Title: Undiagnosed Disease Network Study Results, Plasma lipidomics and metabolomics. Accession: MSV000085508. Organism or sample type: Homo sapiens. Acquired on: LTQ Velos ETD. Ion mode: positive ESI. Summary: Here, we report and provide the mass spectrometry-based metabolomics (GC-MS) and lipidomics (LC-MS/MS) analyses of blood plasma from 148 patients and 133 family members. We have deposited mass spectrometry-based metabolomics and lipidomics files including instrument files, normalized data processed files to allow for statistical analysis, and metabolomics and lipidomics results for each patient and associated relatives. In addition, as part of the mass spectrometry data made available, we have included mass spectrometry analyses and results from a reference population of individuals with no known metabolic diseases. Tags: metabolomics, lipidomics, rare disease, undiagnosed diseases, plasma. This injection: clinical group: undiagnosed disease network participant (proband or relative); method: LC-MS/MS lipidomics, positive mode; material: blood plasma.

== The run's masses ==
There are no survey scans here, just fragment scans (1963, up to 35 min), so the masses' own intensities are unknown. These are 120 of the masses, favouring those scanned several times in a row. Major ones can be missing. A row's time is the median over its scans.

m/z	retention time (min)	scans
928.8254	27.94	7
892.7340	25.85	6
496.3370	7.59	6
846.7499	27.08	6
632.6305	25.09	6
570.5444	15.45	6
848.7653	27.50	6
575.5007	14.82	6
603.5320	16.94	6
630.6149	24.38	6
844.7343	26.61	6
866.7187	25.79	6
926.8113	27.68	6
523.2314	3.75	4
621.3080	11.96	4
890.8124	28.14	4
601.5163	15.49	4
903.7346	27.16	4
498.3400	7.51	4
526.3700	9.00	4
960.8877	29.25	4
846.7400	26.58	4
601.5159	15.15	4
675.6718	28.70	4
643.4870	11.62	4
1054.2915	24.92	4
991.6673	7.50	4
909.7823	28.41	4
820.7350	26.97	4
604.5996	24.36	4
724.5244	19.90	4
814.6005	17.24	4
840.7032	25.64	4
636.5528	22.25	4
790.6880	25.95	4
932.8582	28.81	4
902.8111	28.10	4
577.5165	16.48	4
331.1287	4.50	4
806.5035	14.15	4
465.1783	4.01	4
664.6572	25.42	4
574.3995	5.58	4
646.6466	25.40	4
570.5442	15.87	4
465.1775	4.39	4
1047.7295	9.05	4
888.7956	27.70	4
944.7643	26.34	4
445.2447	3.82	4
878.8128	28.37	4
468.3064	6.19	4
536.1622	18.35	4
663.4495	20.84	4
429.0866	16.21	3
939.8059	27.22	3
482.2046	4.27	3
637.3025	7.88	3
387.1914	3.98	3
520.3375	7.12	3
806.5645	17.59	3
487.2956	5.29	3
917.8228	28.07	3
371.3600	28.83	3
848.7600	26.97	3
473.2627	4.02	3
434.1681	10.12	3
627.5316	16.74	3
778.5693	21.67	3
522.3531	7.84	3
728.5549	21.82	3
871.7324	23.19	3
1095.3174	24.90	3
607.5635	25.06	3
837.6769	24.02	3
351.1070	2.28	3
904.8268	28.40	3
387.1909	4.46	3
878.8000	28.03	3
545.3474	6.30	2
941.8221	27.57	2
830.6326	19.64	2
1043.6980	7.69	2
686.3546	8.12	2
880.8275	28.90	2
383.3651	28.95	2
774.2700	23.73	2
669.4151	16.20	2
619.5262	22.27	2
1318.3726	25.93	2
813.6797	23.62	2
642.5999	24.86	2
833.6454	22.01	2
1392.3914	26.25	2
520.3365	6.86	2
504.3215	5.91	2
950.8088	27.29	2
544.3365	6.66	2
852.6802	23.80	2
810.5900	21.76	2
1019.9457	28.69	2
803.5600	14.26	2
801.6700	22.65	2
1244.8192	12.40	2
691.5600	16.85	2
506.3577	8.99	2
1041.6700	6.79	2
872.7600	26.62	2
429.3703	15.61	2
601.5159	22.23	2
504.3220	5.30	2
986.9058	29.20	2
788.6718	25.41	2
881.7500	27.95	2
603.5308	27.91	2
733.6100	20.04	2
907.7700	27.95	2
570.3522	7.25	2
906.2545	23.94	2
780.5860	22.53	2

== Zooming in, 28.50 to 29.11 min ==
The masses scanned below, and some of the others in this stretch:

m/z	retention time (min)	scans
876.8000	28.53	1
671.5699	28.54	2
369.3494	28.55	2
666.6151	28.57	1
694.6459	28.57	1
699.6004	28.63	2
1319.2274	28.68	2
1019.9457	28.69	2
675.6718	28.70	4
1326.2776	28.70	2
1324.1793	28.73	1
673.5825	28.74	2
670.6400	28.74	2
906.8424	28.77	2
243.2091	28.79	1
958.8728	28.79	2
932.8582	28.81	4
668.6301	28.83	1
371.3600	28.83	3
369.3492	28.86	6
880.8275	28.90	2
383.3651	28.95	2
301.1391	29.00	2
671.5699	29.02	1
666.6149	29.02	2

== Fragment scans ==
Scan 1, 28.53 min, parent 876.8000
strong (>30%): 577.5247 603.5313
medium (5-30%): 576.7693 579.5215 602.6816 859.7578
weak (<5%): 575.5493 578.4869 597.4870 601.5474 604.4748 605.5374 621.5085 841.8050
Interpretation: The ion is C55H106NO6+.

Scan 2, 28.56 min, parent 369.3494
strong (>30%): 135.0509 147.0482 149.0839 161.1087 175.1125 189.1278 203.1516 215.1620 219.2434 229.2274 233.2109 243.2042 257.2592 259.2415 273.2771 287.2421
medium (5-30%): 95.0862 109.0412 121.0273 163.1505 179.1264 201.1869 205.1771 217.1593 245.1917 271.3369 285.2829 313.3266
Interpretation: The ion is C27H45+. This scan alone may not settle the call. Much of the strong signal is not assigned to this ion.

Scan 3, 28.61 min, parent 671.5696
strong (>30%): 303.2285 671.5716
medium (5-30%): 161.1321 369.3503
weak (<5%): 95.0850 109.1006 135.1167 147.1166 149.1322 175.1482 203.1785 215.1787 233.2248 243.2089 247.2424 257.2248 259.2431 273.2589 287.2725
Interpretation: Tentatively the lipid CE 18:2 (C45H76O2, [M+Na]+). Confidence 0.58.
Peak assignments:
147.1166: C11H15+
161.1321: C12H17+
303.2285: C18H32NaO2+
369.3503: C27H45+
671.5716: C45H76NaO2+ precursor

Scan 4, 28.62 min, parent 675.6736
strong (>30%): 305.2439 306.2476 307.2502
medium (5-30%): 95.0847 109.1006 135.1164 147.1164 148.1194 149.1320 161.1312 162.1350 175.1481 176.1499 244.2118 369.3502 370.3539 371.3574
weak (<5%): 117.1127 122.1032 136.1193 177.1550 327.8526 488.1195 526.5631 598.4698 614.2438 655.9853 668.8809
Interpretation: By mass alone: 149.1320 C11H17+, 147.1164 C11H15+, 135.1164 C10H15+, 109.1006 C8H13+, 95.0847 C7H11+.

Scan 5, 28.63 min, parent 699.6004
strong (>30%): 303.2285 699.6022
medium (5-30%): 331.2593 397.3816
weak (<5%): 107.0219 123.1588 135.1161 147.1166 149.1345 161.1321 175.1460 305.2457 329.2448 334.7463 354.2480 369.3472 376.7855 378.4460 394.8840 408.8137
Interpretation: Likely SE 29:1/18:2, CCCCCC=CCC=CCCCCCCCC(=O)OC1CCC2(C)C(=CCC3C2CCC2(C)C(C(C)CCC(CC)C(C)C)CCC32)C1 or a close isomer (C47H80O2, [M+Na]+). Confidence 0.76. Likely class: Steroids and steroid derivatives.
Peak assignments:
147.1166: C11H15+
161.1321: C12H17+
303.2285: C18H32NaO2+
331.2593: C20H36NaO2+
397.3816: C29H49+
699.6022: C47H80NaO2+ precursor

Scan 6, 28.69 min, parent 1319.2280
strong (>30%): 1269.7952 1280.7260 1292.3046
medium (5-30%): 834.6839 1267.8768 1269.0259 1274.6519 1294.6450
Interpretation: Tentative composition C90H160NO4+. This ion alone may not settle the call.

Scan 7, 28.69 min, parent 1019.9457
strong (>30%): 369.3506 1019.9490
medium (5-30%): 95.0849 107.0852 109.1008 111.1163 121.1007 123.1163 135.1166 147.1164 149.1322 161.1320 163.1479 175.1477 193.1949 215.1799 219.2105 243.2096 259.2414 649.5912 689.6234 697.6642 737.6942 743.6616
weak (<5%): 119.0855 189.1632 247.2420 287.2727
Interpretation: Ion C72H123O2+, likely [M+H]+ of C72H122O2; structure open. This scan alone may not settle the call. Confidence 0.71.
Ranked candidates for C72H122O2 [M+H]+:
CC(C)CCCC(C)C1CCC2C3CC=C4CC(CCCCCCCCC=CCCCCCCCC(=O)OC5CCC6(C)C(=CCC7C6CCC6(C)C(C(C)CCCC(C)C)CCC76)C5)CCC4(C)C3CCC12C, p=25%
not listed, p=75%
Peak assignments:
95.0849: C7H11+
107.0852: C8H11+
109.1008: C8H13+
111.1163: C8H15+
119.0855: C9H11+
121.1007: C9H13+
123.1163: C9H15+
135.1166: C10H15+
147.1164: C11H15+
149.1322: C11H17+
161.1320: C12H17+
163.1479: C12H19+
175.1477: C13H19+
189.1632: C14H21+
193.1949: C14H25+
219.2105: C16H27+
243.2096: C18H27+
247.2420: C18H31+
259.2414: C19H31+
287.2727: C21H35+
369.3506: C27H45+
649.5912: C45H77O2+
689.6234: C48H81O2+
697.6642: C51H85+
737.6942: C54H89+
1019.9490: C72H123O2+ precursor

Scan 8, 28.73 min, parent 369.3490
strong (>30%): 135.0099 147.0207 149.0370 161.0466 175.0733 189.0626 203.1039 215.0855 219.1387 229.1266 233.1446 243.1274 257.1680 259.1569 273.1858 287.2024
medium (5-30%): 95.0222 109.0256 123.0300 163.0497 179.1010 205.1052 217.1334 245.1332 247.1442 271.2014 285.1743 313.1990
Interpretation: The ion is C27H45+. This scan alone may not settle the call. Much of the strong signal is not assigned to this ion.

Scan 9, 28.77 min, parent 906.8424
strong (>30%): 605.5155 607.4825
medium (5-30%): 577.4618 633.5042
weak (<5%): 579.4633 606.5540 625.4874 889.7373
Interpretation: The ion is C57H112NO6+. This scan alone may not settle the call. Much of the strong signal is not assigned to this ion.

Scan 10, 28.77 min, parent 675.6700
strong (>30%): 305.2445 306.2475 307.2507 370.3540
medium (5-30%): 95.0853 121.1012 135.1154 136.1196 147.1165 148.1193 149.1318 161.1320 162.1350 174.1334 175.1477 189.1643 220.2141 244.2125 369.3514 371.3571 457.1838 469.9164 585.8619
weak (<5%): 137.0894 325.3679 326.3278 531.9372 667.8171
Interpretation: By mass alone: 161.1320 C12H17+, 149.1318 C11H17+, 147.1165 C11H15+, 121.1012 C9H13+, 95.0853 C7H11+.

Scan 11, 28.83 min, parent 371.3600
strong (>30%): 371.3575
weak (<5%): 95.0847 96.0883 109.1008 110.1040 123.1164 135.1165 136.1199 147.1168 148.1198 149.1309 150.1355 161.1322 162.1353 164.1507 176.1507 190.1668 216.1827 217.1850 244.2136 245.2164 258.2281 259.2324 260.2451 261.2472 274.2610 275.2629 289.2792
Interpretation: By mass alone: 161.1322 C12H17+, 147.1168 C11H15+, 135.1165 C10H15+, 123.1164 C9H15+, 109.1008 C8H13+, 95.0847 C7H11+.

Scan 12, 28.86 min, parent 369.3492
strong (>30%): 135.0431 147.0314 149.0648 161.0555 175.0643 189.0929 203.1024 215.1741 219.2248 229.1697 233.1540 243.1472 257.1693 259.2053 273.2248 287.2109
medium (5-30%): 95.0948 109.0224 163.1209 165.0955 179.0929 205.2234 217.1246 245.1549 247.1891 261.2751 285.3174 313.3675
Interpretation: The ion is C27H45+. This scan alone may not settle the call. Much of the strong signal is not assigned to this ion.

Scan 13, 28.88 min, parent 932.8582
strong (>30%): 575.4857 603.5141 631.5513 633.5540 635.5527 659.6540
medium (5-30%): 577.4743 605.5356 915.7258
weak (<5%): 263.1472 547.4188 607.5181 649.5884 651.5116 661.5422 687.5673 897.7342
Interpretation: The ion is C59H114NO6+. This scan alone may not settle the call. Much of the strong signal is not assigned to this ion.

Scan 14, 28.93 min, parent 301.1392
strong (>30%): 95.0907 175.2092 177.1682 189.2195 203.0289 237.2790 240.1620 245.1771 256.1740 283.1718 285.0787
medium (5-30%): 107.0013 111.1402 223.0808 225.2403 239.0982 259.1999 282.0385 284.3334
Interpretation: Tentative composition C16H22NaO4+. This scan alone may not settle the call.

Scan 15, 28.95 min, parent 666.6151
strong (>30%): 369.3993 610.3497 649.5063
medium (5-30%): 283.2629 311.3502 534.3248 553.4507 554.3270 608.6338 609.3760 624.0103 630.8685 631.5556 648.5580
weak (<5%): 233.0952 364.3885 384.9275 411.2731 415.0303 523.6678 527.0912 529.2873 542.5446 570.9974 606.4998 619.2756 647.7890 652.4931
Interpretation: The ion is C45H80NO2+. This scan alone may not settle the call. Much of the strong signal is not assigned to this ion.

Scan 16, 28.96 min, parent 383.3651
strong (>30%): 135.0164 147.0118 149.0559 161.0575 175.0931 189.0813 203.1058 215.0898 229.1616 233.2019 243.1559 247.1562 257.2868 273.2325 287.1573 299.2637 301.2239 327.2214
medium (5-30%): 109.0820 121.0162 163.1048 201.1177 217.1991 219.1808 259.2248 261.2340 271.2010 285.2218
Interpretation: The ion is C28H47+. This scan alone may not settle the call. Much of the strong signal is not assigned to this ion.

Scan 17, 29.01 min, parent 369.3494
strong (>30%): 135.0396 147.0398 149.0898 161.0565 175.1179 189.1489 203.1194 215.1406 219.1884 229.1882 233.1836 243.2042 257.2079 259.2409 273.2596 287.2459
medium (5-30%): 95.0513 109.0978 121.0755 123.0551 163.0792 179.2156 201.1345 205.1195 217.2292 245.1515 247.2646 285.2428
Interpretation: Tentative composition C27H45+. This scan alone may not settle the call. Much of the strong signal is not assigned to this ion.

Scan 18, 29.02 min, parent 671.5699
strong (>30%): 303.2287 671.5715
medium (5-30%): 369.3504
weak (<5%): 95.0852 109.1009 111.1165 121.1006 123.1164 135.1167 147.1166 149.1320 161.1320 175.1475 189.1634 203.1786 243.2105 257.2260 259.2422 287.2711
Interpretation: C45H76O2, [M+Na]+: CE 18:2 or an isomer (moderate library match). Double-bond position and branching are not determined.
Peak assignments:
121.1006: C9H13+
161.1320: C12H17+
259.2422: C19H31+
303.2287: C18H32NaO2+
369.3504: C27H45+
671.5715: C45H76NaO2+ precursor

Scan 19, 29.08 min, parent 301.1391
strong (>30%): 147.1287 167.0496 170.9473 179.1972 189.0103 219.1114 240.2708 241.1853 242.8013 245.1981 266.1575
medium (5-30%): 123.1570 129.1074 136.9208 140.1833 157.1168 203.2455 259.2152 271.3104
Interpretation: Tentative composition C16H22NaO4+. This scan alone may not settle the call.

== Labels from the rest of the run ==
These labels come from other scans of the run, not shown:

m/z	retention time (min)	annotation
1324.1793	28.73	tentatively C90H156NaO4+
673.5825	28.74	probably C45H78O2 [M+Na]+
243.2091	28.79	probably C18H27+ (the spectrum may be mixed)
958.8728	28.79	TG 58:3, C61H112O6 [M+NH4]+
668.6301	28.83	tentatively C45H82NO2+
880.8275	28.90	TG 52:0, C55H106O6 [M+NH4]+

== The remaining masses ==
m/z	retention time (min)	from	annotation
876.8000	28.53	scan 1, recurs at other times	probably C55H106NO6+ (perhaps background, or a peak's tail)
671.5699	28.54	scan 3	tentatively CE 18:2, C45H76O2 [M+Na]+
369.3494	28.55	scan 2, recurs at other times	probably C27H45+ (the spectrum may be mixed) (perhaps background, or a peak's tail)
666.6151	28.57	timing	probably [M+NH4]+ of the molecule that gives 671.5699 (tentatively CE 18:2)
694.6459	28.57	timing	probably [M+NH4]+ of the molecule that gives 699.6004 (likely SE 29:1/18:2 or an isomer)
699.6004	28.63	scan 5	likely SE 29:1/18:2 or an isomer, C47H80O2 [M+Na]+
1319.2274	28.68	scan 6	tentatively C90H160NO4+
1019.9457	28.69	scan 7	probably C72H122O2 [M+H]+
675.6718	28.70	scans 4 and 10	unlabelled
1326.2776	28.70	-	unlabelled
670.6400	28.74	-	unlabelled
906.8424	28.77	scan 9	probably C57H112NO6+ (the spectrum may be mixed)
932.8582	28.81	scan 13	probably C59H114NO6+ (the spectrum may be mixed)
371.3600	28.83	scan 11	unlabelled
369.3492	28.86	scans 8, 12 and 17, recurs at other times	probably C27H45+ (the spectrum may be mixed) (perhaps background, or a peak's tail)
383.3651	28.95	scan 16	probably C28H47+ (the spectrum may be mixed)
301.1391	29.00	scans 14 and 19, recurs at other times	tentatively C16H22NaO4+ (perhaps background, or a peak's tail)
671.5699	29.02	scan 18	tentatively CE 18:2 or an isomer, C45H76O2 [M+Na]+
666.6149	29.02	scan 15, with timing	probably [M+NH4]+ of the molecule that gives 671.5699 (tentatively CE 18:2 or an isomer)

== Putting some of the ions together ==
- At 28.54 min, 2 masses probably come from one molecule, tentatively CE 18:2 (C45H76O2): 671.5699 [M+Na]+ and 666.6151 [M+NH4]+.
- At 28.63 min, 2 masses probably come from one molecule, likely SE 29:1/18:2 or an isomer (C47H80O2): 699.6004 [M+Na]+ and 694.6459 [M+NH4]+.
- At 29.02 min, 2 masses probably come from one molecule, tentatively CE 18:2 or an isomer (C45H76O2): 671.5699 [M+Na]+ and 666.6149 [M+NH4]+.